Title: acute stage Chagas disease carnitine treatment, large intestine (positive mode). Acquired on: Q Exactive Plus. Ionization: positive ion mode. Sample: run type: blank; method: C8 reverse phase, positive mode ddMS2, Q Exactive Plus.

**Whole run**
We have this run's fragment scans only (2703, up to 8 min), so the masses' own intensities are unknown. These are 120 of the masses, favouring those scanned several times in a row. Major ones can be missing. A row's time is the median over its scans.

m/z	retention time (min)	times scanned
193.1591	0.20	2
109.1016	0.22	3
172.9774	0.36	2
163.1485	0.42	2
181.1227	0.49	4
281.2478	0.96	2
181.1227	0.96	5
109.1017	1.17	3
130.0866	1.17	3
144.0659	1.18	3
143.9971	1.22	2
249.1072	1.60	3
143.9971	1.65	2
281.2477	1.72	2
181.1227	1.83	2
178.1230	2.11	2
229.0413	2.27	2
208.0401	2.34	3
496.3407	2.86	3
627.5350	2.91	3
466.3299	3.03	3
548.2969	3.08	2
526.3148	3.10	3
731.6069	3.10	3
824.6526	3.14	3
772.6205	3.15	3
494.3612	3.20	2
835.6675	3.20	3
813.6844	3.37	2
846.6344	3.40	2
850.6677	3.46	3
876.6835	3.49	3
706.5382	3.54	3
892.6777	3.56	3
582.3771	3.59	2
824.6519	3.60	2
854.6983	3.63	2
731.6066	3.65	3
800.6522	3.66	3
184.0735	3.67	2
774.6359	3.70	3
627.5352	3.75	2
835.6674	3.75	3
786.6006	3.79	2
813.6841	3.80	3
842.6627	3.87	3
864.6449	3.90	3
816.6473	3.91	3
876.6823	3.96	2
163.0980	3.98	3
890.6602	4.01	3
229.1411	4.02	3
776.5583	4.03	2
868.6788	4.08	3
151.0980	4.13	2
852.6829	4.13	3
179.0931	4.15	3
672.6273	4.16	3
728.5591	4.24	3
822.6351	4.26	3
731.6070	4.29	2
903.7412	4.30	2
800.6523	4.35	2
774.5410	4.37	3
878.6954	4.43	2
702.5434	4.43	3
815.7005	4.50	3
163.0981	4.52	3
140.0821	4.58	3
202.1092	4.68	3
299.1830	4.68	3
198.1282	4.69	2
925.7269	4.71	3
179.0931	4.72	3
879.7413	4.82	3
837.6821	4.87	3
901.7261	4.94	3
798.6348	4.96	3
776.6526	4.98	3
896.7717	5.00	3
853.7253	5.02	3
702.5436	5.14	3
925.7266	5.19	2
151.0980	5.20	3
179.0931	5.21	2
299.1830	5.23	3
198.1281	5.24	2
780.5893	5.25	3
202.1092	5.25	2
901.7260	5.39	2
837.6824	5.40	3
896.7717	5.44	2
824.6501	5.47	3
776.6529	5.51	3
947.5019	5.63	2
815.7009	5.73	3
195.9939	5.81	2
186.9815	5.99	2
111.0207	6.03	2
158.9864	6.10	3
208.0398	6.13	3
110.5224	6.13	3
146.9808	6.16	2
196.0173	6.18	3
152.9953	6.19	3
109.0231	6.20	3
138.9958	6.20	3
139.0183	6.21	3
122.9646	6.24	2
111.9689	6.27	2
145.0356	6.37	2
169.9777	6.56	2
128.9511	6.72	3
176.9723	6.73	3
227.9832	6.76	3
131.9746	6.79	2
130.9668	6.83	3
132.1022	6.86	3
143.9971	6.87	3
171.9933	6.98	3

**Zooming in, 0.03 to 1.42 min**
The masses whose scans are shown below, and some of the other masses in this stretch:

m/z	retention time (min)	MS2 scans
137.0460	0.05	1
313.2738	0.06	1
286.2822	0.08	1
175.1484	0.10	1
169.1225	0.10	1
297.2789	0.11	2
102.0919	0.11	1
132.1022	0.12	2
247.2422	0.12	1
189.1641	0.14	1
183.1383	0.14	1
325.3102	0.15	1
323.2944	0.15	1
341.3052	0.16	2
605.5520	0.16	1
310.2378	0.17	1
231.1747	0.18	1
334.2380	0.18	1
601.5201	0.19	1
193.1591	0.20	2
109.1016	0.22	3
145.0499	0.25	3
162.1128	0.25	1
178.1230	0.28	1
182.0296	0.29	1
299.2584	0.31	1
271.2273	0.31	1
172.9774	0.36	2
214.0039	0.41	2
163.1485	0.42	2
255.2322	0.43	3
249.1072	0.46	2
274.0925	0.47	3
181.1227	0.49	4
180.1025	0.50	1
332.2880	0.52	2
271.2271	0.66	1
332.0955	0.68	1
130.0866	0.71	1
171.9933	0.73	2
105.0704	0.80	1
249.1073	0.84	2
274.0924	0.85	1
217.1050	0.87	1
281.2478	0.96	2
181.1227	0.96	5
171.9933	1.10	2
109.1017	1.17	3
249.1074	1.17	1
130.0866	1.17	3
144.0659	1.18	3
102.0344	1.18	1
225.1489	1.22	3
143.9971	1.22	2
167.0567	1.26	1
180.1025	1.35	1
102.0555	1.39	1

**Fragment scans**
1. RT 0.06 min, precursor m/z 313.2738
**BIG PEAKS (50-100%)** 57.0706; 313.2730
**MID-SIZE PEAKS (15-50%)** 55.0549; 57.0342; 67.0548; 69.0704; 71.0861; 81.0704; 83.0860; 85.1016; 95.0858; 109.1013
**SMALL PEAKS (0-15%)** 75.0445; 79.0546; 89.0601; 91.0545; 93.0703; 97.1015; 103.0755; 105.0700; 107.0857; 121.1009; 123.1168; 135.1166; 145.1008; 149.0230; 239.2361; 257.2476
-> Lipid MG 16:0 (C19H38O4, [M+H-H2O]+); chains and positions are not fixed. Confidence 0.90.
Peaks: 313.2730: C19H37O3+ (precursor) | 257.2476: C16H33O2+ | 145.1008: C11H13+ | 135.1166: C10H15+ | 123.1168: C9H15+ | 109.1013: C8H13+ | 107.0857: C8H11+ | 105.0700: C8H9+ | 103.0755: C5H11O2+ | 97.1015: C7H13+ | 95.0858: C7H11+ | 93.0703: C7H9+ | 91.0545: C7H7+ | 85.1016: C6H13+ | 83.0860: C6H11+ | 81.0704: C6H9+ | 79.0546: C6H7+ | 75.0445: C3H7O2+ | 71.0861: C5H11+ | 69.0704: C5H9+ | 67.0548: C5H7+ | 57.0706: C4H9+ | 57.0342: C3H5O+ | 55.0549: C4H7+

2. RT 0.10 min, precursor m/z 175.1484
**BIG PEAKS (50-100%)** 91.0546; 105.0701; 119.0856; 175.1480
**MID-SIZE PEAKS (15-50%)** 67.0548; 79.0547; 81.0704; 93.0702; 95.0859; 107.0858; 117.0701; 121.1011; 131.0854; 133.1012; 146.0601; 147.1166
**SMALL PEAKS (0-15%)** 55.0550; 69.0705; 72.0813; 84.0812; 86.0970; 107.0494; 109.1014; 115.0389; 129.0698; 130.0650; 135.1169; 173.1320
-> The ion is best explained as C13H19+.
Peaks: 175.1480: C13H19+ (precursor) | 147.1166: C11H15+ | 135.1169: C10H15+ | 133.1012: C10H13+ | 131.0854: C10H11+ | 119.0856: C9H11+ | 117.0701: C9H9+ | 109.1014: C8H13+ | 107.0858: C8H11+ | 105.0701: C8H9+ | 95.0859: C7H11+ | 93.0702: C7H9+ | 91.0546: C7H7+ | 81.0704: C6H9+ | 79.0547: C6H7+ | 69.0705: C5H9+ | 67.0548: C5H7+ | 55.0550: C4H7+

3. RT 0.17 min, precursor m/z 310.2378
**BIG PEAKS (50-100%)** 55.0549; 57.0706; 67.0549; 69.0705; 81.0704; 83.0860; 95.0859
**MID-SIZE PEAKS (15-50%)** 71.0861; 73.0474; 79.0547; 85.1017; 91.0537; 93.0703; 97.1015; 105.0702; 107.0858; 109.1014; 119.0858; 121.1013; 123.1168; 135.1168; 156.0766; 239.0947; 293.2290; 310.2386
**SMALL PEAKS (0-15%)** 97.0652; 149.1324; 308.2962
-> Ion formula C18H32NO3+; adduct and structure open. Confidence 1.00.
Peaks: 310.2386: C18H32NO3+ (precursor) | 149.1324: C11H17+ | 135.1168: C10H15+ | 123.1168: C9H15+ | 119.0858: C9H11+ | 109.1014: C8H13+ | 107.0858: C8H11+ | 105.0702: C8H9+ | 97.1015: C7H13+ | 97.0652: C6H9O+ | 95.0859: C7H11+ | 93.0703: C7H9+ | 91.0537: C7H7+ | 85.1017: C6H13+ | 83.0860: C6H11+ | 81.0704: C6H9+ | 79.0547: C6H7+ | 71.0861: C5H11+ | 69.0705: C5H9+ | 67.0549: C5H7+ | 57.0706: C4H9+ | 55.0549: C4H7+

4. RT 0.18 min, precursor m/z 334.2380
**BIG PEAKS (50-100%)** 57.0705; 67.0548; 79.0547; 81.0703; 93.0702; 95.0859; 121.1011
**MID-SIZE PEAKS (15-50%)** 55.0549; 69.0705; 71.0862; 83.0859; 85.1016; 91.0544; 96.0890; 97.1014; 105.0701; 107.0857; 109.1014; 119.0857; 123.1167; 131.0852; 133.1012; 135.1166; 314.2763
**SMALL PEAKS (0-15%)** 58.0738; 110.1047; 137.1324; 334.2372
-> Ion formula C20H32NO3+; adduct and structure open. Confidence 0.99.
Peaks: 334.2372: C20H32NO3+ (precursor) | 137.1324: C10H17+ | 135.1166: C10H15+ | 133.1012: C10H13+ | 131.0852: C10H11+ | 123.1167: C9H15+ | 119.0857: C9H11+ | 109.1014: C8H13+ | 107.0857: C8H11+ | 105.0701: C8H9+ | 97.1014: C7H13+ | 95.0859: C7H11+ | 93.0702: C7H9+ | 91.0544: C7H7+ | 85.1016: C6H13+ | 83.0859: C6H11+ | 81.0703: C6H9+ | 79.0547: C6H7+ | 71.0862: C5H11+ | 69.0705: C5H9+ | 67.0548: C5H7+ | 57.0705: C4H9+ | 55.0549: C4H7+

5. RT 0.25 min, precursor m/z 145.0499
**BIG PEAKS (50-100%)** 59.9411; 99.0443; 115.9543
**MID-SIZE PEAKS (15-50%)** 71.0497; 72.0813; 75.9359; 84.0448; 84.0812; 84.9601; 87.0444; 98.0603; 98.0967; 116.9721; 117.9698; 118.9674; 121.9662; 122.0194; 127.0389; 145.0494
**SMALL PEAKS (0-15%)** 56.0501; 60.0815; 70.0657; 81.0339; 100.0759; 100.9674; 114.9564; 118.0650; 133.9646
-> Precursor loses H2O to 127.0389, CH2O2 to 99.0443, CH2O2 + H2O to 81.0339, C2H2O3 to 71.0497. Fragments with one fitting formula: 127.0389 C6H7O3+, 99.0443 C5H7O2+, 87.0444 C4H7O2+, 84.0448 C4H6NO+, 81.0339 C5H5O+, 71.0497 C4H7O+. Commonly read as 84.0448 (glutamate or glutamine fragment), though other structures fit. No confident formula. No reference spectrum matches.

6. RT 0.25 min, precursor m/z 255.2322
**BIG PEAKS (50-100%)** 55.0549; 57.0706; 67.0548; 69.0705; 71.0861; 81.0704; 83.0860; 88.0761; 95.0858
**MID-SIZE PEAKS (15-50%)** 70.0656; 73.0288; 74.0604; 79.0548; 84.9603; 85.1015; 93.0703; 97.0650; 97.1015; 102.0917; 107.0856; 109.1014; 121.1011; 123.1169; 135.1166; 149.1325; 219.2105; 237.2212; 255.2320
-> Precursor loses H2O to 237.2212, 2 H2O to 219.2105. Fragments with one fitting formula: 123.1169 C9H15+, 109.1014 C8H13+, 97.1015 C7H13+, 97.0650 C6H9O+, 95.0858 C7H11+, 85.1015 C6H13+, 83.0860 C6H11+, 81.0704 C6H9+, 73.0288 C3H5O2+, 71.0861 C5H11+, 69.0705 C5H9+, 67.0548 C5H7+. No confident formula. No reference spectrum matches.

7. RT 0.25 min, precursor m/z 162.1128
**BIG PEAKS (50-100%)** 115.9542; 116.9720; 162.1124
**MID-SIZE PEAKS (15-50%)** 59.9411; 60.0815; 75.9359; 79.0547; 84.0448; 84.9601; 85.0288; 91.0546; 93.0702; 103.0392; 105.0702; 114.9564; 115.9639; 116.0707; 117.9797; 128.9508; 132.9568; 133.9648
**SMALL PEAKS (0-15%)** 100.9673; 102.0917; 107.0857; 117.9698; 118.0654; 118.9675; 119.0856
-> Best ion formula, uncertain: C7H16NO3+. This scan alone may not settle the call. Much of the strong signal is not assigned to this ion.

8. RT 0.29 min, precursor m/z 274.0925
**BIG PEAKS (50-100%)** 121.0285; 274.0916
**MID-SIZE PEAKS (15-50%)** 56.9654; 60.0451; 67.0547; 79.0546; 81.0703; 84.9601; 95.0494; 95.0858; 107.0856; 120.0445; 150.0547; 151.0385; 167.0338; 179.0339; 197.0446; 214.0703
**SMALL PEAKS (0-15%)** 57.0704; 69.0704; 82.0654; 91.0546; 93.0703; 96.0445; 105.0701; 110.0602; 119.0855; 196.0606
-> Tentatively 5-N-Acetyl-2-deoxy-2,3-didehydro-neuraminic acid, CC(=O)NC1C(O)C=C(C(=O)O)OC1C(O)C(O)CO or a related isomer (C11H17NO8, [M+H-H2O]+). Confidence 0.51.
Peaks: 274.0916: C11H16NO7+ (precursor) | 197.0446: C9H9O5+ | 196.0606: C9H10NO4+ | 179.0339: C9H7O4+ | 167.0338: C8H7O4+ | 151.0385: C8H7O3+ | 150.0547: C8H8NO2+ | 121.0285: C7H5O2+ | 120.0445: C7H6NO+ | 119.0855: C9H11+ | 110.0602: C6H8NO+ | 107.0856: C8H11+ | 105.0701: C8H9+ | 96.0445: C5H6NO+ | 95.0858: C7H11+ | 95.0494: C6H7O+ | 93.0703: C7H9+ | 91.0546: C7H7+ | 82.0654: C5H8N+ | 81.0703: C6H9+ | 79.0546: C6H7+ | 69.0704: C5H9+ | 67.0547: C5H7+ | 60.0451: C2H6NO+ | 57.0704: C4H9+
Ranked candidates for C11H17NO8 [M+H-H2O]+: 5-N-Acetyl-2-deoxy-2,3-didehydro-neuraminic acid, CC(=O)NC1C(O)C=C(C(=O)O)OC1C(O)C(O)CO (28%) | CC(=O)NC1C2CC(O)(OC1C(O)C(O)CO)C(=O)O2 (6%) | none of these (66%)

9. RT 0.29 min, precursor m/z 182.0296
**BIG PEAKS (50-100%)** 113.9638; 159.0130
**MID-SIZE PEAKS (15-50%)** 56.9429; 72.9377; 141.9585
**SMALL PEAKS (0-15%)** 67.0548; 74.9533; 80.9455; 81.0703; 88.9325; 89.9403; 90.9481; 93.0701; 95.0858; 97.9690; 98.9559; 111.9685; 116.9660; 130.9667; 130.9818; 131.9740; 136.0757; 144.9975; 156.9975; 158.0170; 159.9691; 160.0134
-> Reads as inorganic or metal-containing ion. Confidence 0.80.

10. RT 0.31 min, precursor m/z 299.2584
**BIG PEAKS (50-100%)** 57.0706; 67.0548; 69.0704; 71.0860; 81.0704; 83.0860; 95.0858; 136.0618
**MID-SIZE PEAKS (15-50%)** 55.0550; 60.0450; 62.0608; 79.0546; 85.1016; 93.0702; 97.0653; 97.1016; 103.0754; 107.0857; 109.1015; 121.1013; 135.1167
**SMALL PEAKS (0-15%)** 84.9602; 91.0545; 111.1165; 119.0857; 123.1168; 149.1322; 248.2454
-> Ion formula C18H35O3+; adduct and structure open. Confidence 1.00.
Peaks: 149.1322: C11H17+ | 135.1167: C10H15+ | 123.1168: C9H15+ | 119.0857: C9H11+ | 111.1165: C8H15+ | 109.1015: C8H13+ | 107.0857: C8H11+ | 103.0754: C5H11O2+ | 97.1016: C7H13+ | 97.0653: C6H9O+ | 95.0858: C7H11+ | 93.0702: C7H9+ | 91.0545: C7H7+ | 85.1016: C6H13+ | 83.0860: C6H11+ | 81.0704: C6H9+ | 79.0546: C6H7+ | 71.0860: C5H11+ | 69.0704: C5H9+ | 67.0548: C5H7+ | 57.0706: C4H9+ | 55.0550: C4H7+

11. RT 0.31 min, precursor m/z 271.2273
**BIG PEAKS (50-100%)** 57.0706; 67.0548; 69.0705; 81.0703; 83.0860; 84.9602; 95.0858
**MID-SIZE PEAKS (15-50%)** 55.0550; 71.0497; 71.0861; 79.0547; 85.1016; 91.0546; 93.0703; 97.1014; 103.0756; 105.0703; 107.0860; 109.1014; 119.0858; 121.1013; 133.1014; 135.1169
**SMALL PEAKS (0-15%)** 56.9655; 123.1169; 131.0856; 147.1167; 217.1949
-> Ion formula C16H31O3+; adduct and structure open. Confidence 0.99.
Peaks: 217.1949: C16H25+ | 147.1167: C11H15+ | 135.1169: C10H15+ | 133.1014: C10H13+ | 131.0856: C10H11+ | 123.1169: C9H15+ | 119.0858: C9H11+ | 109.1014: C8H13+ | 107.0860: C8H11+ | 105.0703: C8H9+ | 103.0756: C5H11O2+ | 97.1014: C7H13+ | 95.0858: C7H11+ | 93.0703: C7H9+ | 91.0546: C7H7+ | 85.1016: C6H13+ | 83.0860: C6H11+ | 81.0703: C6H9+ | 79.0547: C6H7+ | 71.0861: C5H11+ | 71.0497: C4H7O+ | 69.0705: C5H9+ | 67.0548: C5H7+ | 57.0706: C4H9+ | 55.0550: C4H7+

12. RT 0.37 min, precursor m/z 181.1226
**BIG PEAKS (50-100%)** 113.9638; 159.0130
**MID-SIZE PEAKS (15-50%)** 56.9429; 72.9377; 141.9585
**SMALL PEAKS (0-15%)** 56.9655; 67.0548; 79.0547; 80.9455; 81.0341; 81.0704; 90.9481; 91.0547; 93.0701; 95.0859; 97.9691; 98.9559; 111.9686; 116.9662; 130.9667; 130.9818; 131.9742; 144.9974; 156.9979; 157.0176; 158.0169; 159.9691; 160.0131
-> Best ion formula, uncertain: C11H17O2+. The call may need more than this one scan. Much of the strong signal is not assigned to this ion.

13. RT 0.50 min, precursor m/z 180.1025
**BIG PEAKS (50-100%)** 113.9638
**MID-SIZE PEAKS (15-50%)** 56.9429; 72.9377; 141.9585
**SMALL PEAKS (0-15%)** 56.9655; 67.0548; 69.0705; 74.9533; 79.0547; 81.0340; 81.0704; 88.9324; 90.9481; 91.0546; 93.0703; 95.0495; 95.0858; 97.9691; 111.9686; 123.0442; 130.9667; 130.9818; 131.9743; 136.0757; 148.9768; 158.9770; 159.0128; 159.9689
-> Best ion formula, uncertain: C10H14NO2+. Possibly formed in the source. Much of the strong signal is not assigned to this ion.

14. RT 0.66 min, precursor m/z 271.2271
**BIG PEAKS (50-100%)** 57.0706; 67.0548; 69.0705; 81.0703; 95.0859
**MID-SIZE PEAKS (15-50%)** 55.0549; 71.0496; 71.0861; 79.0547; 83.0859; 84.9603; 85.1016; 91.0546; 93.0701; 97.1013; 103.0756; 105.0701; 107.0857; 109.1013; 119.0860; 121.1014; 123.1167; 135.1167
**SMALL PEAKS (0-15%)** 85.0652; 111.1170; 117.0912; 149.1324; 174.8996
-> Ion formula C16H31O3+; adduct and structure open. Confidence 0.99.
Peaks: 149.1324: C11H17+ | 135.1167: C10H15+ | 123.1167: C9H15+ | 119.0860: C9H11+ | 117.0912: C6H13O2+ | 111.1170: C8H15+ | 109.1013: C8H13+ | 107.0857: C8H11+ | 105.0701: C8H9+ | 103.0756: C5H11O2+ | 97.1013: C7H13+ | 95.0859: C7H11+ | 93.0701: C7H9+ | 91.0546: C7H7+ | 85.1016: C6H13+ | 85.0652: C5H9O+ | 83.0859: C6H11+ | 81.0703: C6H9+ | 79.0547: C6H7+ | 71.0861: C5H11+ | 71.0496: C4H7O+ | 69.0705: C5H9+ | 67.0548: C5H7+ | 57.0706: C4H9+ | 55.0549: C4H7+

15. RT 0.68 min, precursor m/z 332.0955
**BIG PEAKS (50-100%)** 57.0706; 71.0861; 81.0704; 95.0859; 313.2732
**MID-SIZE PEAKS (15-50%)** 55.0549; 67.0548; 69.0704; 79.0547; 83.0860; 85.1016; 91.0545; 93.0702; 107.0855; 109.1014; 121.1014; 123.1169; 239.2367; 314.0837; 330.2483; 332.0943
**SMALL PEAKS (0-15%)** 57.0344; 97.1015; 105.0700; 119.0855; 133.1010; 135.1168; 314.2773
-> [M+Na]+ of C11H19NO9; best candidate, uncertain: N-acetylneuraminate, CC(=O)NC1C(O)CC(O)(C(=O)O)OC1C(O)C(O)CO. Another ion of the same compound would help confirm this. Confidence 0.61.
Peaks: 332.0943: C11H19NNaO9+ (precursor) | 133.1010: C10H13+ | 123.1169: C9H15+ | 119.0855: C9H11+ | 109.1014: C8H13+ | 107.0855: C8H11+ | 105.0700: C8H9+ | 97.1015: C7H13+ | 95.0859: C7H11+ | 93.0702: C7H9+ | 91.0545: C7H7+ | 85.1016: C6H13+ | 83.0860: C6H11+ | 81.0704: C6H9+ | 79.0547: C6H7+ | 71.0861: C5H11+ | 69.0704: C5H9+ | 67.0548: C5H7+ | 57.0706: C4H9+ | 57.0344: C3H5O+ | 55.0549: C4H7+

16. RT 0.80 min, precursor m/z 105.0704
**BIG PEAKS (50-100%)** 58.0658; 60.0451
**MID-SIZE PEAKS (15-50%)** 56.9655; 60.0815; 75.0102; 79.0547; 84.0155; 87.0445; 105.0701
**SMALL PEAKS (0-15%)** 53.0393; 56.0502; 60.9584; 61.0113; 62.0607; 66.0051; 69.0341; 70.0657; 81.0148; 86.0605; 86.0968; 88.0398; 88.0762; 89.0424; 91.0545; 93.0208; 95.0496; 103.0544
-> Best ion formula, uncertain: C8H9+. Possibly formed in the source. Much of the strong signal is not assigned to this ion.

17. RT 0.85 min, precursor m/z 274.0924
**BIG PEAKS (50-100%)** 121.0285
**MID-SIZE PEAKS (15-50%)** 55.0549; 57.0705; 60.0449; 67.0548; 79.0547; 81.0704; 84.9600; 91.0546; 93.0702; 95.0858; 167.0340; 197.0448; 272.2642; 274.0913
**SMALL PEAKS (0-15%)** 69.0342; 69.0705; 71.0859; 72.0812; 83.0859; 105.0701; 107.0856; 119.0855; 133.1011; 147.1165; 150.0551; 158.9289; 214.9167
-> Ion formula C11H16NO7+; adduct and structure open. Confidence 1.00.
Peaks: 274.0913: C11H16NO7+ (precursor) | 197.0448: C9H9O5+ | 167.0340: C8H7O4+ | 150.0551: C8H8NO2+ | 133.1011: C10H13+ | 121.0285: C7H5O2+ | 119.0855: C9H11+ | 107.0856: C8H11+ | 105.0701: C8H9+ | 95.0858: C7H11+ | 93.0702: C7H9+ | 91.0546: C7H7+ | 83.0859: C6H11+ | 81.0704: C6H9+ | 79.0547: C6H7+ | 72.0812: C4H10N+ | 71.0859: C5H11+ | 69.0705: C5H9+ | 69.0342: C4H5O+ | 67.0548: C5H7+ | 60.0449: C2H6NO+ | 57.0705: C4H9+ | 55.0549: C4H7+

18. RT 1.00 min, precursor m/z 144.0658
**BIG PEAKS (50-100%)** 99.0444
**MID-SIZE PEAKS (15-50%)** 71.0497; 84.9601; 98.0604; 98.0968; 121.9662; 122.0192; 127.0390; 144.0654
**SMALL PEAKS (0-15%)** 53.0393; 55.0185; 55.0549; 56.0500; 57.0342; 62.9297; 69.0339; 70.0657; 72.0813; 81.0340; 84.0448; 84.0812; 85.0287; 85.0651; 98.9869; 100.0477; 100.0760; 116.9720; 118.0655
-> Ion formula C6H10NO3+; adduct and structure open. Confidence 1.00.
Peaks: 144.0654: C6H10NO3+ (precursor) | 127.0390: C6H7O3+ | 99.0444: C5H7O2+ | 85.0287: C4H5O2+ | 81.0340: C5H5O+ | 71.0497: C4H7O+ | 69.0339: C4H5O+ | 57.0342: C3H5O+ | 55.0549: C4H7+ | 55.0185: C3H3O+ | 53.0393: C4H5+

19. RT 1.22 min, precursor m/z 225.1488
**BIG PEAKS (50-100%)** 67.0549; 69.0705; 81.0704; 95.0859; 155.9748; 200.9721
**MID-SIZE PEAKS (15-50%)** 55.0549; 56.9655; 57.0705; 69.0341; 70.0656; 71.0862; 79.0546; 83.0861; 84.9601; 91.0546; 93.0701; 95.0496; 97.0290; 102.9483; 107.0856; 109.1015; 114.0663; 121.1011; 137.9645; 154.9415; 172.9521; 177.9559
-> Formula only (level 4): ion C13H21O3+; adduct uncertain.
Peaks: 109.1015: C8H13+ | 107.0856: C8H11+ | 97.0290: C5H5O2+ | 95.0859: C7H11+ | 95.0496: C6H7O+ | 93.0701: C7H9+ | 91.0546: C7H7+ | 83.0861: C6H11+ | 81.0704: C6H9+ | 79.0546: C6H7+ | 71.0862: C5H11+ | 69.0705: C5H9+ | 69.0341: C4H5O+ | 67.0549: C5H7+ | 57.0705: C4H9+ | 55.0549: C4H7+

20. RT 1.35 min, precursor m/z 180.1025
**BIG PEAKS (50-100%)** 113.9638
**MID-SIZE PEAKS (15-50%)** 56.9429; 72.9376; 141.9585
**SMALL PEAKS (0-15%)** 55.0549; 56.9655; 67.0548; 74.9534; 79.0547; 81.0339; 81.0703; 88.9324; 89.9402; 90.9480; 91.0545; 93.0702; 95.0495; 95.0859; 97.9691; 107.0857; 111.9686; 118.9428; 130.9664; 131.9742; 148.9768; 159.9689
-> Fragments with one fitting formula: 95.0859 C7H11+, 81.0703 C6H9+, 81.0339 C5H5O+, 67.0548 C5H7+. No confident formula. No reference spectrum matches.

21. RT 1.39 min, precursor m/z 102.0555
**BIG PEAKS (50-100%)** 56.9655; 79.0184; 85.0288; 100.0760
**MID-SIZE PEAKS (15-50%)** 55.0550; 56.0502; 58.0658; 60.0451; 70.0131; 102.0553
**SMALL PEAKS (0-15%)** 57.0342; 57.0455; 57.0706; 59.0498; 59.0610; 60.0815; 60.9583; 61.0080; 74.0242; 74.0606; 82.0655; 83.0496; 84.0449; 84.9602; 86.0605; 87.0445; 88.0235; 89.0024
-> Best ion formula, uncertain: C4H8NO2+. Much of the strong signal is not assigned to this ion.

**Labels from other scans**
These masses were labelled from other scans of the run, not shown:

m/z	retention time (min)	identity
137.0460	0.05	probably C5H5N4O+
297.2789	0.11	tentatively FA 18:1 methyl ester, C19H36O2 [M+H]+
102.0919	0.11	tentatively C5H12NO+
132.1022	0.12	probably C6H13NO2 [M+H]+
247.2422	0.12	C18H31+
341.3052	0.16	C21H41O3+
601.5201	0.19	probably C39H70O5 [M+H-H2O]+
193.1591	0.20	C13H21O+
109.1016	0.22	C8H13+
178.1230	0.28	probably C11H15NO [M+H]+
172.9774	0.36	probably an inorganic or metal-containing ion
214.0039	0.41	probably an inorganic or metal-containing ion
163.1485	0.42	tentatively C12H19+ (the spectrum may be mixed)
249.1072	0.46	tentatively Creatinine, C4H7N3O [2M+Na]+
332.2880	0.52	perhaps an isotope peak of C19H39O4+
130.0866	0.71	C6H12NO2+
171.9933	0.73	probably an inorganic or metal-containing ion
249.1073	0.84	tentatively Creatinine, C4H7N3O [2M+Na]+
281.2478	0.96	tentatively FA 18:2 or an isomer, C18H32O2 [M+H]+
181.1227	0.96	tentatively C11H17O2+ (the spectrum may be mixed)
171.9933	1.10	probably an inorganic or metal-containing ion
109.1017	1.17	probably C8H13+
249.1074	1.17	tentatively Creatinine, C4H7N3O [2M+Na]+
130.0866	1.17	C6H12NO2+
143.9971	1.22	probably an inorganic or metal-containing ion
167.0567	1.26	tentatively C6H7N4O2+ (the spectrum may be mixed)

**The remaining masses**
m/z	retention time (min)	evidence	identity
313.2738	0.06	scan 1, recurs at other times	MG 16:0, C19H38O4 [M+H-H2O]+ (perhaps background, or a peak's tail)
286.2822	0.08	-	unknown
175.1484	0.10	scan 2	C13H19+
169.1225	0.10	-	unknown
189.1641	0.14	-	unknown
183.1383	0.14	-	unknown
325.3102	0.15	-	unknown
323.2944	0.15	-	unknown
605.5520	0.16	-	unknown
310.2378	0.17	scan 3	C18H32NO3+
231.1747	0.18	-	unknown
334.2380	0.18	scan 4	C20H32NO3+
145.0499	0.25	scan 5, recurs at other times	unknown (perhaps background, or a peak's tail)
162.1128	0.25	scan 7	tentatively C7H16NO3+ (the spectrum may be mixed)
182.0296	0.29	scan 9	probably an inorganic or metal-containing ion
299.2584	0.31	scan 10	C18H35O3+
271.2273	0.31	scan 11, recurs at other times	C16H31O3+ (perhaps background, or a peak's tail)
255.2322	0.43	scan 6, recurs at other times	unknown (perhaps background, or a peak's tail)
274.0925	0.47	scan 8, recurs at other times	tentatively 5-N-Acetyl-2-deoxy-2,3-didehydro-neuraminic acid or an isomer, C11H17NO8 [M+H-H2O]+ (perhaps background, or a peak's tail)
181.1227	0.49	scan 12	tentatively C11H17O2+ (the spectrum may be mixed)
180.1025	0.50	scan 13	tentatively C10H14NO2+ (the spectrum may be mixed)
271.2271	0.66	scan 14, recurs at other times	C16H31O3+ (perhaps background, or a peak's tail)
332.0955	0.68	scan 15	tentatively N-acetylneuraminate, C11H19NO9 [M+Na]+
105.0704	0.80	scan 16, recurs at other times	tentatively C8H9+ (the spectrum may be mixed) (perhaps background, or a peak's tail)
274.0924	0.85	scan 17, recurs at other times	C11H16NO7+ (perhaps background, or a peak's tail)
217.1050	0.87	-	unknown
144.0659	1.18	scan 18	C6H10NO3+
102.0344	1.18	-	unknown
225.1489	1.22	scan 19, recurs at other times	C13H21O3+ (perhaps background, or a peak's tail)
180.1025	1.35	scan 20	unknown
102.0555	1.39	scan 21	tentatively C4H8NO2+ (the spectrum may be mixed)